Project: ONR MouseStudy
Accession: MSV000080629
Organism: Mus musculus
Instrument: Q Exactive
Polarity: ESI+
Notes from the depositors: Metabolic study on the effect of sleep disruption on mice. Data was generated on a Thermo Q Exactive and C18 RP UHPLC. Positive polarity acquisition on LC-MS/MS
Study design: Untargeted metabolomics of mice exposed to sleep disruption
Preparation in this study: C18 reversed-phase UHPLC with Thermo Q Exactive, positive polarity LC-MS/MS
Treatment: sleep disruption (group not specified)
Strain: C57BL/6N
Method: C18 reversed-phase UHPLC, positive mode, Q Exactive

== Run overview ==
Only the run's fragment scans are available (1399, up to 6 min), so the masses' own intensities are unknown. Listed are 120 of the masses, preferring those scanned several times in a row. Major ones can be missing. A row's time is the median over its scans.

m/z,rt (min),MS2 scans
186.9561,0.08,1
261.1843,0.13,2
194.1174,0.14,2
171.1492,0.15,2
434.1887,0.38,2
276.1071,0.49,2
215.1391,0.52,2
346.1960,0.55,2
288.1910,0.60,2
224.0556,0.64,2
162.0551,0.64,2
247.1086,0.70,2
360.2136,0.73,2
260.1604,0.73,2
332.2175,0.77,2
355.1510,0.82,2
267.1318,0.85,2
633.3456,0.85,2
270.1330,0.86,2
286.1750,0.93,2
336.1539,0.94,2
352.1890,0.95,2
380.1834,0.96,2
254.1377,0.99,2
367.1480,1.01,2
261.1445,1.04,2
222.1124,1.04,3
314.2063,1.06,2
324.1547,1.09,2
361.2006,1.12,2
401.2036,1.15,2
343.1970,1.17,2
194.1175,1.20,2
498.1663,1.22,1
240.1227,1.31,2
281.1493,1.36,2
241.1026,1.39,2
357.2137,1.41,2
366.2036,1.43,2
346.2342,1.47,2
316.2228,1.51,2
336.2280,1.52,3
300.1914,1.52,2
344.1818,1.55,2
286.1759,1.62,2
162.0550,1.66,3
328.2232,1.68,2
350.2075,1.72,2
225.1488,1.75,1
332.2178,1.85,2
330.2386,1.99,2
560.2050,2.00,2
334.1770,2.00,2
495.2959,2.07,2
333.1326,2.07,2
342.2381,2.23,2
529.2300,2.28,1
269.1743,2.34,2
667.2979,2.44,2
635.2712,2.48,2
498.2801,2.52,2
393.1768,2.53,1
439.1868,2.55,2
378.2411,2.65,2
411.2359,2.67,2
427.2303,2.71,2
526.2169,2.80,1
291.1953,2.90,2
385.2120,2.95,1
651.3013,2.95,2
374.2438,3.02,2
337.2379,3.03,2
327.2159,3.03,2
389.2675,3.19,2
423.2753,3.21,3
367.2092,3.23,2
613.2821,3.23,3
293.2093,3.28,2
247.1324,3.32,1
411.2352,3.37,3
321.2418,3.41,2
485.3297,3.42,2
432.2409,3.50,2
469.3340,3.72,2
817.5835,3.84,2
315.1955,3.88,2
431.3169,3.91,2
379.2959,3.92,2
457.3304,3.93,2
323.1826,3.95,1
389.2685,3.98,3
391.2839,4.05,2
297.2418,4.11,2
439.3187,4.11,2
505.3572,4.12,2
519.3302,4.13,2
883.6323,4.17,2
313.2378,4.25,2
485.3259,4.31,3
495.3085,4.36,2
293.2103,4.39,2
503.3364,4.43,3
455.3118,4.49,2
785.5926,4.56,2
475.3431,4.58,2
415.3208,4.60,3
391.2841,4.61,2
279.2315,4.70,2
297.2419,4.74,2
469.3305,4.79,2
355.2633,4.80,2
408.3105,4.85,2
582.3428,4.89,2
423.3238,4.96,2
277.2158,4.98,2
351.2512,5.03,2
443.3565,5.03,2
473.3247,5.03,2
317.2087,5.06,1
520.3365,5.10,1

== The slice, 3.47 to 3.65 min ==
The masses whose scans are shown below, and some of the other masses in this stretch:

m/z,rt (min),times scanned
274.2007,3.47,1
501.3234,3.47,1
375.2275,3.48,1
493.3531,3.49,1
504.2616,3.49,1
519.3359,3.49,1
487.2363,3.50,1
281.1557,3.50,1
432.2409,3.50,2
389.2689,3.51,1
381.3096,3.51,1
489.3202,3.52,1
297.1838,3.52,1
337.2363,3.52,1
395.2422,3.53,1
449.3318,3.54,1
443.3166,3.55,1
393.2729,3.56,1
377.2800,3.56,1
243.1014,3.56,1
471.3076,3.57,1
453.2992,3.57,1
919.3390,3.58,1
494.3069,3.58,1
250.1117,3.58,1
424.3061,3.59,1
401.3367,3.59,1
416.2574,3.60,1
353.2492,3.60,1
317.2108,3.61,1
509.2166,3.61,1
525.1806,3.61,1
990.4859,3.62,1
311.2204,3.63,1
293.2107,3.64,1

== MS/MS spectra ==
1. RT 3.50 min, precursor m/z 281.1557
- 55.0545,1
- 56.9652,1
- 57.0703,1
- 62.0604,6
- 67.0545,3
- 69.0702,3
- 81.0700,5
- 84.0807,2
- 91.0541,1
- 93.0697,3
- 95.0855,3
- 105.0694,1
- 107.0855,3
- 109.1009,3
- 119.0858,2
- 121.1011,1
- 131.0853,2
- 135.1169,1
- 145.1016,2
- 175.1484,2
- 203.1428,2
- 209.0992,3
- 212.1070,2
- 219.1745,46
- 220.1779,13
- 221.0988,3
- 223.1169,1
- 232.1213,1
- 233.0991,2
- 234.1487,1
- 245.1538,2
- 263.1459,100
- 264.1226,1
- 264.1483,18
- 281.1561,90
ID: Neutral losses: H2O to 263.1459. Tentative formulas, best first: C16H25O2S+ 0.62. If right, neutral C16H24O2S, [M+H]+. Under C16H25O2S+: peaks explained: 263.1459 C16H23OS+, 219.1745 C15H23O+, 81.0700 C6H9+. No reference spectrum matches.

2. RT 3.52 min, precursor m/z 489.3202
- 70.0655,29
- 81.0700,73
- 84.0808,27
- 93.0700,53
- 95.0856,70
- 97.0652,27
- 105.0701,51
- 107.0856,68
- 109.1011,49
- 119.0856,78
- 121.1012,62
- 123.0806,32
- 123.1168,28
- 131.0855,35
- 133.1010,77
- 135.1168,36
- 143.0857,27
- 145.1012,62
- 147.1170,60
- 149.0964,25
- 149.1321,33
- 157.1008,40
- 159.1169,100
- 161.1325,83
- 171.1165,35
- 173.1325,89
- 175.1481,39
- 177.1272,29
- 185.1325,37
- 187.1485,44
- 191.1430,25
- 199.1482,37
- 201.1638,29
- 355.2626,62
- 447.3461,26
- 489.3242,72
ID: Small ions: 173.1325 C13H17+, 171.1165 C13H15+, 161.1325 C12H17+, 159.1169 C12H15+, 157.1008 C12H13+, 149.1321 C11H17+, 149.0964 C10H13O+, 147.1170 C11H15+, 145.1012 C11H13+, 143.0857 C11H11+, 135.1168 C10H15+, 131.0855 C10H11+, 123.1168 C9H15+, 123.0806 C8H11O+, 119.0856 C9H11+, 109.1011 C8H13+, 107.0856 C8H11+, 105.0701 C8H9+, 97.0652 C6H9O+, 95.0856 C7H11+, 93.0700 C7H9+, 84.0808 C5H10N+, 81.0700 C6H9+, 70.0655 C4H8N+. Often a marker: 84.0808 (lysine or pipecolate immonium), 70.0655 (proline immonium); isomers are possible. No confident formula. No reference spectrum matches.

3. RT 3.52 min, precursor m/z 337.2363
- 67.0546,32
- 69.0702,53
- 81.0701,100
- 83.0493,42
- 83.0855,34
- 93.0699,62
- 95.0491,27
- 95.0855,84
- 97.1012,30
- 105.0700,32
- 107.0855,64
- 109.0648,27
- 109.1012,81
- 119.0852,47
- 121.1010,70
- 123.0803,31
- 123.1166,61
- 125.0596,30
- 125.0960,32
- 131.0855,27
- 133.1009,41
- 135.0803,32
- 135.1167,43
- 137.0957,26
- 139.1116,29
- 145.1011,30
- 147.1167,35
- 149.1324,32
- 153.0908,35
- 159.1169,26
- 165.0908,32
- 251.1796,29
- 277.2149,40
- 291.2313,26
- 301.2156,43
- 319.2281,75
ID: C20H34O5, [M+H-H2O]+: CC1CCC2(CO)C(C(=O)O)=CCCC2C1(C)CCC(CO)CCO or an isomer (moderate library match). (Lipids and lipid-like molecules > Prenol lipids).
Fragment ions:
- 67.0546 C5H7+
- 69.0702 C5H9+
- 81.0701 C6H9+
- 83.0493 C5H7O+
- 83.0855 C6H11+
- 93.0699 C7H9+
- 95.0855 C7H11+
- 105.0700 C8H9+
- 107.0855 C8H11+
- 109.1012 C8H13+
- 119.0852 C9H11+
- 123.1166 C9H15+
- 125.0596 C7H9O2+
- 125.0960 C8H13O+
- 131.0855 C10H11+
- 135.1167 C10H15+
- 145.1011 C11H13+
- 147.1167 C11H15+
- 149.1324 C11H17+
- 159.1169 C12H15+
- 301.2156 C20H29O2+ loss of 2 H2O

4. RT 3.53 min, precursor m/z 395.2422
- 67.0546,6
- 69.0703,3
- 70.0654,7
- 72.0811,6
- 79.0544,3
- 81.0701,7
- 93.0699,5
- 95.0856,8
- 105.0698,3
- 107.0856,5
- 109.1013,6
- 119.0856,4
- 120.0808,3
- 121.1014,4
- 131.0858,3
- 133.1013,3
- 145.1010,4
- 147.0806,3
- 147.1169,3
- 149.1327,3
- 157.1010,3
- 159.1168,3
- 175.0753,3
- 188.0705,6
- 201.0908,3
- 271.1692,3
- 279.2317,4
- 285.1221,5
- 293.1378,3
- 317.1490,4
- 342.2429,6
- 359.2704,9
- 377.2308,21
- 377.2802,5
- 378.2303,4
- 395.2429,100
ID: Neutral losses: H2O to 377.2308. Small ions: 159.1168 C12H15+, 157.1010 C12H13+, 149.1327 C11H17+, 147.1169 C11H15+, 145.1010 C11H13+, 131.0858 C10H11+, 120.0808 C8H10N+, 119.0856 C9H11+, 109.1013 C8H13+, 107.0856 C8H11+, 105.0698 C8H9+, 95.0856 C7H11+, 93.0699 C7H9+, 81.0701 C6H9+, 79.0544 C6H7+, 72.0811 C4H10N+, 70.0654 C4H8N+, 69.0703 C5H9+, 67.0546 C5H7+. Often a marker: 70.0654 (proline immonium); isomers are possible. No confident formula. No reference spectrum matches.

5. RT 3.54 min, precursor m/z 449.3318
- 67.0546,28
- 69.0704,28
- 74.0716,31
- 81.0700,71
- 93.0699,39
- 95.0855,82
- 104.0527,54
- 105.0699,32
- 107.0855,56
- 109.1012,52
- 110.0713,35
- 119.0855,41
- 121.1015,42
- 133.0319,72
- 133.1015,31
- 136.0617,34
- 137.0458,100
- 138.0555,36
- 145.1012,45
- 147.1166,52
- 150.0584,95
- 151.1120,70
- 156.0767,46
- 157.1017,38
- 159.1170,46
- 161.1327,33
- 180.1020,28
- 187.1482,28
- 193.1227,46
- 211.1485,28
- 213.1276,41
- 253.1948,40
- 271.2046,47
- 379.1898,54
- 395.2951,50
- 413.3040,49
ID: Small ions: 161.1327 C12H17+, 159.1170 C12H15+, 157.1017 C12H13+, 156.0767 C6H10N3O2+, 151.1120 C10H15O+, 147.1166 C11H15+, 145.1012 C11H13+, 138.0555 C7H8NO2+, 137.0458 C5H5N4O+, 119.0855 C9H11+, 110.0713 C5H8N3+, 109.1012 C8H13+, 107.0855 C8H11+, 105.0699 C8H9+, 95.0855 C7H11+, 93.0699 C7H9+, 81.0700 C6H9+, 74.0716 C2H8N3+, 69.0704 C5H9+, 67.0546 C5H7+. Often a marker: 110.0713 (histidine immonium); isomers are possible. No confident formula. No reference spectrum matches.

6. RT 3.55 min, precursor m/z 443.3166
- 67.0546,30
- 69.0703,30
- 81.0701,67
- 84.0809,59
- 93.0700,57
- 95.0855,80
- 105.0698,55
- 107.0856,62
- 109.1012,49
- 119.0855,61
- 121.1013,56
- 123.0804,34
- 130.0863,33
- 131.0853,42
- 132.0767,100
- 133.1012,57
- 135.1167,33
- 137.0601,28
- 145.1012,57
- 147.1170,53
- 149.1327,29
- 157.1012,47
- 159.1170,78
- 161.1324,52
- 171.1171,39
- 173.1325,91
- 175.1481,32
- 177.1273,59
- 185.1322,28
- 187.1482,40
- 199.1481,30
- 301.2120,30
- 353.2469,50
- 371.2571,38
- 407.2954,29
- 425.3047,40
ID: Neutral losses: 2 H2O to 407.2954. Small ions: 173.1325 C13H17+, 171.1171 C13H15+, 161.1324 C12H17+, 159.1170 C12H15+, 157.1012 C12H13+, 149.1327 C11H17+, 147.1170 C11H15+, 145.1012 C11H13+, 137.0601 C8H9O2+, 135.1167 C10H15+, 131.0853 C10H11+, 130.0863 C6H12NO2+, 123.0804 C8H11O+, 119.0855 C9H11+, 109.1012 C8H13+, 107.0856 C8H11+, 105.0698 C8H9+, 95.0855 C7H11+, 93.0700 C7H9+, 84.0809 C5H10N+, 81.0701 C6H9+, 69.0703 C5H9+, 67.0546 C5H7+. Often a marker: 84.0809 (lysine or pipecolate immonium); isomers are possible. No confident formula. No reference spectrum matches.

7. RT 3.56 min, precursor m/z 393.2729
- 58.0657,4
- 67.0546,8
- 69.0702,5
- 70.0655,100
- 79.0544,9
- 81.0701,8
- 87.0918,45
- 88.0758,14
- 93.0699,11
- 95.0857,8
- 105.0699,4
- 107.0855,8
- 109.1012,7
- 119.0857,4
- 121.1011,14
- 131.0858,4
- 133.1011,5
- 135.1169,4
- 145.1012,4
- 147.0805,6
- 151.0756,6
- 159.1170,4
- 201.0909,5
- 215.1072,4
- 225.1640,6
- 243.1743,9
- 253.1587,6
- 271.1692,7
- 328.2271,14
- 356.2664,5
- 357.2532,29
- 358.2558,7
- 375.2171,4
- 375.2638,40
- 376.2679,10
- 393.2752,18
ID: Likely formula C22H36N2O4 ([M+H]+, ion C22H37N2O4+).
Fragment ions:
- 58.0657 C3H8N+
- 67.0546 C5H7+
- 69.0702 C5H9+
- 70.0655 C4H8N+
- 79.0544 C6H7+
- 81.0701 C6H9+
- 87.0918 C4H11N2+
- 88.0758 C4H10NO+
- 93.0699 C7H9+
- 95.0857 C7H11+
- 105.0699 C8H9+
- 107.0855 C8H11+
- 109.1012 C8H13+
- 119.0857 C9H11+
- 131.0858 C10H11+
- 135.1169 C10H15+
- 145.1012 C11H13+
- 147.0805 C10H11O+
- 151.0756 C9H11O2+
- 159.1170 C12H15+
- 201.0909 C13H13O2+
- 215.1072 C14H15O2+
- 243.1743 C17H23O+
- 328.2271 C21H30NO2+
- 357.2532 C22H33N2O2+ loss of 2 H2O
- 375.2638 C22H35N2O3+ loss of H2O
- 393.2752 C22H37N2O4+ precursor

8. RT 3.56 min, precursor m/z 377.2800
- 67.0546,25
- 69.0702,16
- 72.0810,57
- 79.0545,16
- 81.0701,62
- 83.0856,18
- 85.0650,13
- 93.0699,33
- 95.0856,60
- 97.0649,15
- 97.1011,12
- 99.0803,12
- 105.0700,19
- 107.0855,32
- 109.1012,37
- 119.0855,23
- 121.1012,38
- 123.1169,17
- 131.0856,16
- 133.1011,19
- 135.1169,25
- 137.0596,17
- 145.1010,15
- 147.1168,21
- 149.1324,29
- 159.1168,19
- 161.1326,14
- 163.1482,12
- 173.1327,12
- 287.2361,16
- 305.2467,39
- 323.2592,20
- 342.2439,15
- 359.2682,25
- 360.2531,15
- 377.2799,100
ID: Best ion formula, uncertain: C22H37N2O3+.
Fragment ions:
- 67.0546 C5H7+
- 69.0702 C5H9+
- 72.0810 C4H10N+
- 79.0545 C6H7+
- 81.0701 C6H9+
- 83.0856 C6H11+
- 85.0650 C5H9O+
- 93.0699 C7H9+
- 95.0856 C7H11+
- 97.0649 C6H9O+
- 97.1011 C7H13+
- 99.0803 C6H11O+
- 105.0700 C8H9+
- 107.0855 C8H11+
- 109.1012 C8H13+
- 119.0855 C9H11+
- 123.1169 C9H15+
- 131.0856 C10H11+
- 135.1169 C10H15+
- 137.0596 C8H9O2+
- 145.1010 C11H13+
- 147.1168 C11H15+
- 149.1324 C11H17+
- 159.1168 C12H15+
- 161.1326 C12H17+
- 163.1482 C12H19+
- 173.1327 C13H17+
- 287.2361 C20H31O+ loss of C2H6N2O2
- 305.2467 C20H33O2+ loss of C2H4N2O
- 323.2592 C20H35O3+ loss of C2H2N2
- 342.2439 C22H32NO2+ loss of H2O + NH3
- 359.2682 C22H35N2O2+ loss of H2O
- 360.2531 C22H34NO3+ loss of NH3
- 377.2799 C22H37N2O3+ precursor

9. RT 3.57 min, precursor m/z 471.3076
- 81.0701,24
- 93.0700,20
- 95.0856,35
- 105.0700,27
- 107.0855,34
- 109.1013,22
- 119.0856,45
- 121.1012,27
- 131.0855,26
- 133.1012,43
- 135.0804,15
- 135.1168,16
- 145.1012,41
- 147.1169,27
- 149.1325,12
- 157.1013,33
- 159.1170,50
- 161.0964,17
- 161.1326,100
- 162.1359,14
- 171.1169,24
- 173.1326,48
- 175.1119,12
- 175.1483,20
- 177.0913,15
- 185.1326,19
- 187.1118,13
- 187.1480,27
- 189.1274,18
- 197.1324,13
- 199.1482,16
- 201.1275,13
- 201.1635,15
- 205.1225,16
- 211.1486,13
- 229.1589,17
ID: Likely formula C29H42O5 ([M+H]+, ion C29H43O5+).
Fragment ions:
- 81.0701 C6H9+
- 93.0700 C7H9+
- 95.0856 C7H11+
- 105.0700 C8H9+
- 107.0855 C8H11+
- 109.1013 C8H13+
- 119.0856 C9H11+
- 131.0855 C10H11+
- 135.0804 C9H11O+
- 135.1168 C10H15+
- 145.1012 C11H13+
- 147.1169 C11H15+
- 149.1325 C11H17+
- 157.1013 C12H13+
- 159.1170 C12H15+
- 161.0964 C11H13O+
- 161.1326 C12H17+
- 171.1169 C13H15+
- 173.1326 C13H17+
- 175.1119 C12H15O+
- 175.1483 C13H19+
- 177.0913 C11H13O2+
- 185.1326 C14H17+
- 187.1118 C13H15O+
- 187.1480 C14H19+
- 189.1274 C13H17O+
- 197.1324 C15H17+
- 199.1482 C15H19+
- 201.1275 C14H17O+
- 201.1635 C15H21+
- 205.1225 C13H17O2+
- 211.1486 C16H19+
- 229.1589 C16H21O+

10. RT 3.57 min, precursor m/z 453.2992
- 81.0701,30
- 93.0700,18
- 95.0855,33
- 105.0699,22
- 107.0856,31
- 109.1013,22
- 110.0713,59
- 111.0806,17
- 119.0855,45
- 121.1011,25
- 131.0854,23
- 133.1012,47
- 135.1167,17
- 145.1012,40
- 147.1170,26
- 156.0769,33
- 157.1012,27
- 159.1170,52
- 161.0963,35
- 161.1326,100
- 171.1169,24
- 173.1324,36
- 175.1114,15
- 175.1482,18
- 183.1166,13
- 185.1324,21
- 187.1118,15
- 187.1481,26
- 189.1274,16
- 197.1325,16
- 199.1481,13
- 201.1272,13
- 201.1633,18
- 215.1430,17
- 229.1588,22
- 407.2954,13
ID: Neutral losses: CH2O2 to 407.2954. Small ions: 173.1324 C13H17+, 171.1169 C13H15+, 161.1326 C12H17+, 159.1170 C12H15+, 157.1012 C12H13+, 147.1170 C11H15+, 145.1012 C11H13+, 135.1167 C10H15+, 131.0854 C10H11+, 119.0855 C9H11+, 111.0806 C7H11O+, 110.0713 C5H8N3+, 109.1013 C8H13+, 107.0856 C8H11+, 105.0699 C8H9+, 95.0855 C7H11+, 93.0700 C7H9+, 81.0701 C6H9+. Often a marker: 110.0713 (histidine immonium); isomers are possible. No confident formula. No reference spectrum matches.

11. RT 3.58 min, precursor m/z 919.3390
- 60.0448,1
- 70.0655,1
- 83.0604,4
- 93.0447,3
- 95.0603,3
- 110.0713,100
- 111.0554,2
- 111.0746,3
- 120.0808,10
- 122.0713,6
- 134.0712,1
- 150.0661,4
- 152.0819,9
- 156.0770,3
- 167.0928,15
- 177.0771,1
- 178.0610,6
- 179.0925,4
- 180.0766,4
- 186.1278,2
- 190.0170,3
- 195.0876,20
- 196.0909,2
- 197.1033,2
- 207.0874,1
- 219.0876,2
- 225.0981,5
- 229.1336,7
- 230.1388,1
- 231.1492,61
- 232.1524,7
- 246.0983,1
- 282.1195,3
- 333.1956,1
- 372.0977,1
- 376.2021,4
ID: Small ions: 122.0713 C6H8N3+, 120.0808 C8H10N+, 110.0713 C5H8N3+. Often a marker: 110.0713 (histidine immonium); isomers are possible. No confident formula. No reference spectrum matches.

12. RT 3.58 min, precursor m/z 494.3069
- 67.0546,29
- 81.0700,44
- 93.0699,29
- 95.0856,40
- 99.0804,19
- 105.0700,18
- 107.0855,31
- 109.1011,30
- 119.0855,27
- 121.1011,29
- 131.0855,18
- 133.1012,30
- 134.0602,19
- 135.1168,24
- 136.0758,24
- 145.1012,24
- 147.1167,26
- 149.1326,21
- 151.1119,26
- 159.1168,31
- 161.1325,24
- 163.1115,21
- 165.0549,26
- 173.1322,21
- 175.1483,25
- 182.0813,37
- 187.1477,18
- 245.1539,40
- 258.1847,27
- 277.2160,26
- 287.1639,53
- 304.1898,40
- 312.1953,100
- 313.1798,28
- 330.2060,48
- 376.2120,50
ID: Small ions: 173.1322 C13H17+, 161.1325 C12H17+, 159.1168 C12H15+, 151.1119 C10H15O+, 149.1326 C11H17+, 147.1167 C11H15+, 145.1012 C11H13+, 136.0758 C8H10NO+, 135.1168 C10H15+, 131.0855 C10H11+, 119.0855 C9H11+, 109.1011 C8H13+, 107.0855 C8H11+, 105.0700 C8H9+, 99.0804 C6H11O+, 95.0856 C7H11+, 93.0699 C7H9+, 81.0700 C6H9+, 67.0546 C5H7+. Often a marker: 136.0758 (tyrosine immonium); isomers are possible. No confident formula. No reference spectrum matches.

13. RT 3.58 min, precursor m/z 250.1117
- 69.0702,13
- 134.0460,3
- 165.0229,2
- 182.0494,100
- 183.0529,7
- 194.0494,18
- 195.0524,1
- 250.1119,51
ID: [M+H]+ of C11H15N5S; best candidate, uncertain: N-(3-methylbut-2-enyl)-2-methylsulfanyl-7H-purin-6-amine, CSc1nc(NCC=C(C)C)c2[nH]cnc2n1.
Ranked candidates for C11H15N5S [M+H]+:
- N-(3-methylbut-2-enyl)-2-methylsulfanyl-7H-purin-6-amine, CSc1nc(NCC=C(C)C)c2[nH]cnc2n1 62%
- not listed 38%
Fragment ions:
- 69.0702 C5H9+
- 182.0494 C6H8N5S+ loss of C5H8
- 194.0494 C7H8N5S+ loss of C4H8
- 250.1119 C11H16N5S+ precursor

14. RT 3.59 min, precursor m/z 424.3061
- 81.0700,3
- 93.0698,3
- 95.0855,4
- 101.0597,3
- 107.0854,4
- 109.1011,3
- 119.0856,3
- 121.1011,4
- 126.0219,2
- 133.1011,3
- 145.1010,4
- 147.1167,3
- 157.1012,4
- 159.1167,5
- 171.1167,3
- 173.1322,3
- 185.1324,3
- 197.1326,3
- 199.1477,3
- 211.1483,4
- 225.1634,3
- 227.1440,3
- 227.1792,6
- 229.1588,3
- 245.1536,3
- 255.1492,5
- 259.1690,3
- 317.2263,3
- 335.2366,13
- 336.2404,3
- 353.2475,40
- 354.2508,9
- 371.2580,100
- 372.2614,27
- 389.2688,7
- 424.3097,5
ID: [M+NH4]+ of C24H38O5; probably 3-Dehydrocholic acid, CC(CCC(=O)O)C1CCC2C3C(O)CC4CC(=O)CCC4(C)C3CC(O)C12C or a near isomer. Likely class: Steroids and steroid derivatives.
Ranked candidates for C24H38O5 [M+NH4]+:
- 3-Dehydrocholic acid, CC(CCC(=O)O)C1CCC2C3C(O)CC4CC(=O)CCC4(C)C3CC(O)C12C 39%
- not listed 61%
Fragment ions:
- 95.0855 C7H11+
- 145.1010 C11H13+
- 159.1167 C12H15+
- 227.1792 C17H23+
- 335.2366 C24H31O+
- 353.2475 C24H33O2+
- 371.2580 C24H35O3+ loss of 2 H2O + NH3
- 389.2688 C24H37O4+ loss of H2O + NH3
- 424.3097 C24H42NO5+ precursor

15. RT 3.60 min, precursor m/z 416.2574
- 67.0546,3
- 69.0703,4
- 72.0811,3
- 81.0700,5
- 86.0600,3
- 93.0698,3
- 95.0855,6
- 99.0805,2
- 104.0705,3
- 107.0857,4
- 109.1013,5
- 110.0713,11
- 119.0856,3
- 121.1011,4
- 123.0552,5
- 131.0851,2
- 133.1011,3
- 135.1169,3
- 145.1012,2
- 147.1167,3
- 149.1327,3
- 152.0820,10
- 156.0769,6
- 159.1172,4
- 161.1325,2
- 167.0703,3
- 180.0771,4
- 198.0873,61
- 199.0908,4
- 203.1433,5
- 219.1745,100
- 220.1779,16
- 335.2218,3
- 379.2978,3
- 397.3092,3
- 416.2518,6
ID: Small ions: 110.0713 C5H8N3+, 109.1013 C8H13+, 95.0855 C7H11+, 81.0700 C6H9+. Tentative formulas, best first: C20H38N3O4S+ 0.13. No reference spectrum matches.

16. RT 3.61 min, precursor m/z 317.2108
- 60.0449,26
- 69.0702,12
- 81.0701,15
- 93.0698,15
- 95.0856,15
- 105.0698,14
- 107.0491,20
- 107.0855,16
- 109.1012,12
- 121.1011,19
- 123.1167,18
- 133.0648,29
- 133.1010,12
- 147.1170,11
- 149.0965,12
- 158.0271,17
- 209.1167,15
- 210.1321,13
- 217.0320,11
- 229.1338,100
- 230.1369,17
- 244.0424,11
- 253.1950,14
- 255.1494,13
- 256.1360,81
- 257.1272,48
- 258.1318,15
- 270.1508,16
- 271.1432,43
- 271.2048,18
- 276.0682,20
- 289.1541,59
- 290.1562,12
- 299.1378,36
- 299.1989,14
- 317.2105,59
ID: The ion is C20H29O3+. This scan alone may not settle the call. Some main peaks are unassigned, so the spectrum may be mixed.

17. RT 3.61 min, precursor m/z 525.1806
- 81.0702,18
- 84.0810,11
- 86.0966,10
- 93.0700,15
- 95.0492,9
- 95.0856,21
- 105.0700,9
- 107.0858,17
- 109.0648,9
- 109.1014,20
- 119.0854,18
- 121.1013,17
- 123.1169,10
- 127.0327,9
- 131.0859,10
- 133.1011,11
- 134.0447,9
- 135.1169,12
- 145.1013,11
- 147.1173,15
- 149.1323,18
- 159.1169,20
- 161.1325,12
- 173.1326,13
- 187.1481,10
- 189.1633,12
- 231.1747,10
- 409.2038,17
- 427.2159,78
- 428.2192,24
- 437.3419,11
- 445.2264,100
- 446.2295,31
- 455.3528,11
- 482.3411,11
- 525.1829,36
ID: Small ions: 173.1326 C13H17+, 161.1325 C12H17+, 159.1169 C12H15+, 149.1323 C11H17+, 147.1173 C11H15+, 145.1013 C11H13+, 135.1169 C10H15+, 131.0859 C10H11+, 123.1169 C9H15+, 119.0854 C9H11+, 109.1014 C8H13+, 109.0648 C7H9O+, 107.0858 C8H11+, 105.0700 C8H9+, 95.0856 C7H11+, 95.0492 C6H7O+, 93.0700 C7H9+, 86.0966 C5H12N+, 84.0810 C5H10N+, 81.0702 C6H9+. No confident formula. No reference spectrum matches.

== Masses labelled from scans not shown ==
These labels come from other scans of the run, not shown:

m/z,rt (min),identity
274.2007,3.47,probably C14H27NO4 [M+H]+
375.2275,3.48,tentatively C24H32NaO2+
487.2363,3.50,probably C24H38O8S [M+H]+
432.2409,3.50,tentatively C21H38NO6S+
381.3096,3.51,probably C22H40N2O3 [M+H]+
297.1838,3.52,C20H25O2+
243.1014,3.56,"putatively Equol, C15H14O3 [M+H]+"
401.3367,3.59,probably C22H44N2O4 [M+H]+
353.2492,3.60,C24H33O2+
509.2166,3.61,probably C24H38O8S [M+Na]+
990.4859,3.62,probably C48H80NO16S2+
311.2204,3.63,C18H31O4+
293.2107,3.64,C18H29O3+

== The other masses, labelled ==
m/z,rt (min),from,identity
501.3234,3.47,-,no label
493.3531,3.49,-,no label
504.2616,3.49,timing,probably [M+NH4]+ of the molecule that gives 487.2363 (C24H38O8S)
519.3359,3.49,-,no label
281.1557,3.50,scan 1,no label
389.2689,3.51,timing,probably [M+H-H2O]+ of the molecule that gives 424.3061 (likely 3-Dehydrocholic acid or an isomer)
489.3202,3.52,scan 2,no label
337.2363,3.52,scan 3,"tentatively CC1CCC2(CO)C(C(=O)O)=CCCC2C1(C)CCC(CO)CCO or an isomer, C20H34O5 [M+H-H2O]+"
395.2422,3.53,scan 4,no label
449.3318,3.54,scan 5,no label
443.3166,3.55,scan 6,no label
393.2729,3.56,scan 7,probably C22H36N2O4 [M+H]+
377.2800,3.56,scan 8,tentatively C22H37N2O3+
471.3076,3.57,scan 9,probably C29H42O5 [M+H]+
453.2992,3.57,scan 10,no label
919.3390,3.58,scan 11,no label
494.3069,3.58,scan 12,no label
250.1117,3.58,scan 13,"tentatively N-(3-methylbut-2-enyl)-2-methylsulfanyl-7H-purin-6-amine, C11H15N5S [M+H]+"
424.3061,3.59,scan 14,"likely 3-Dehydrocholic acid or an isomer, C24H38O5 [M+NH4]+"
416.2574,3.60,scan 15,no label
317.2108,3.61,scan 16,probably C20H29O3+ (the spectrum may be mixed)
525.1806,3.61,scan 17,no label

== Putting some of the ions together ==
- At 3.50 min, 2 masses probably come from one molecule, C24H38O8S: 487.2363 [M+H]+ and 504.2616 [M+NH4]+.
- At 3.59 min, 2 masses probably come from one molecule, likely 3-Dehydrocholic acid or an isomer (C24H38O5): 424.3061 [M+NH4]+ and 389.2689 [M+H-H2O]+.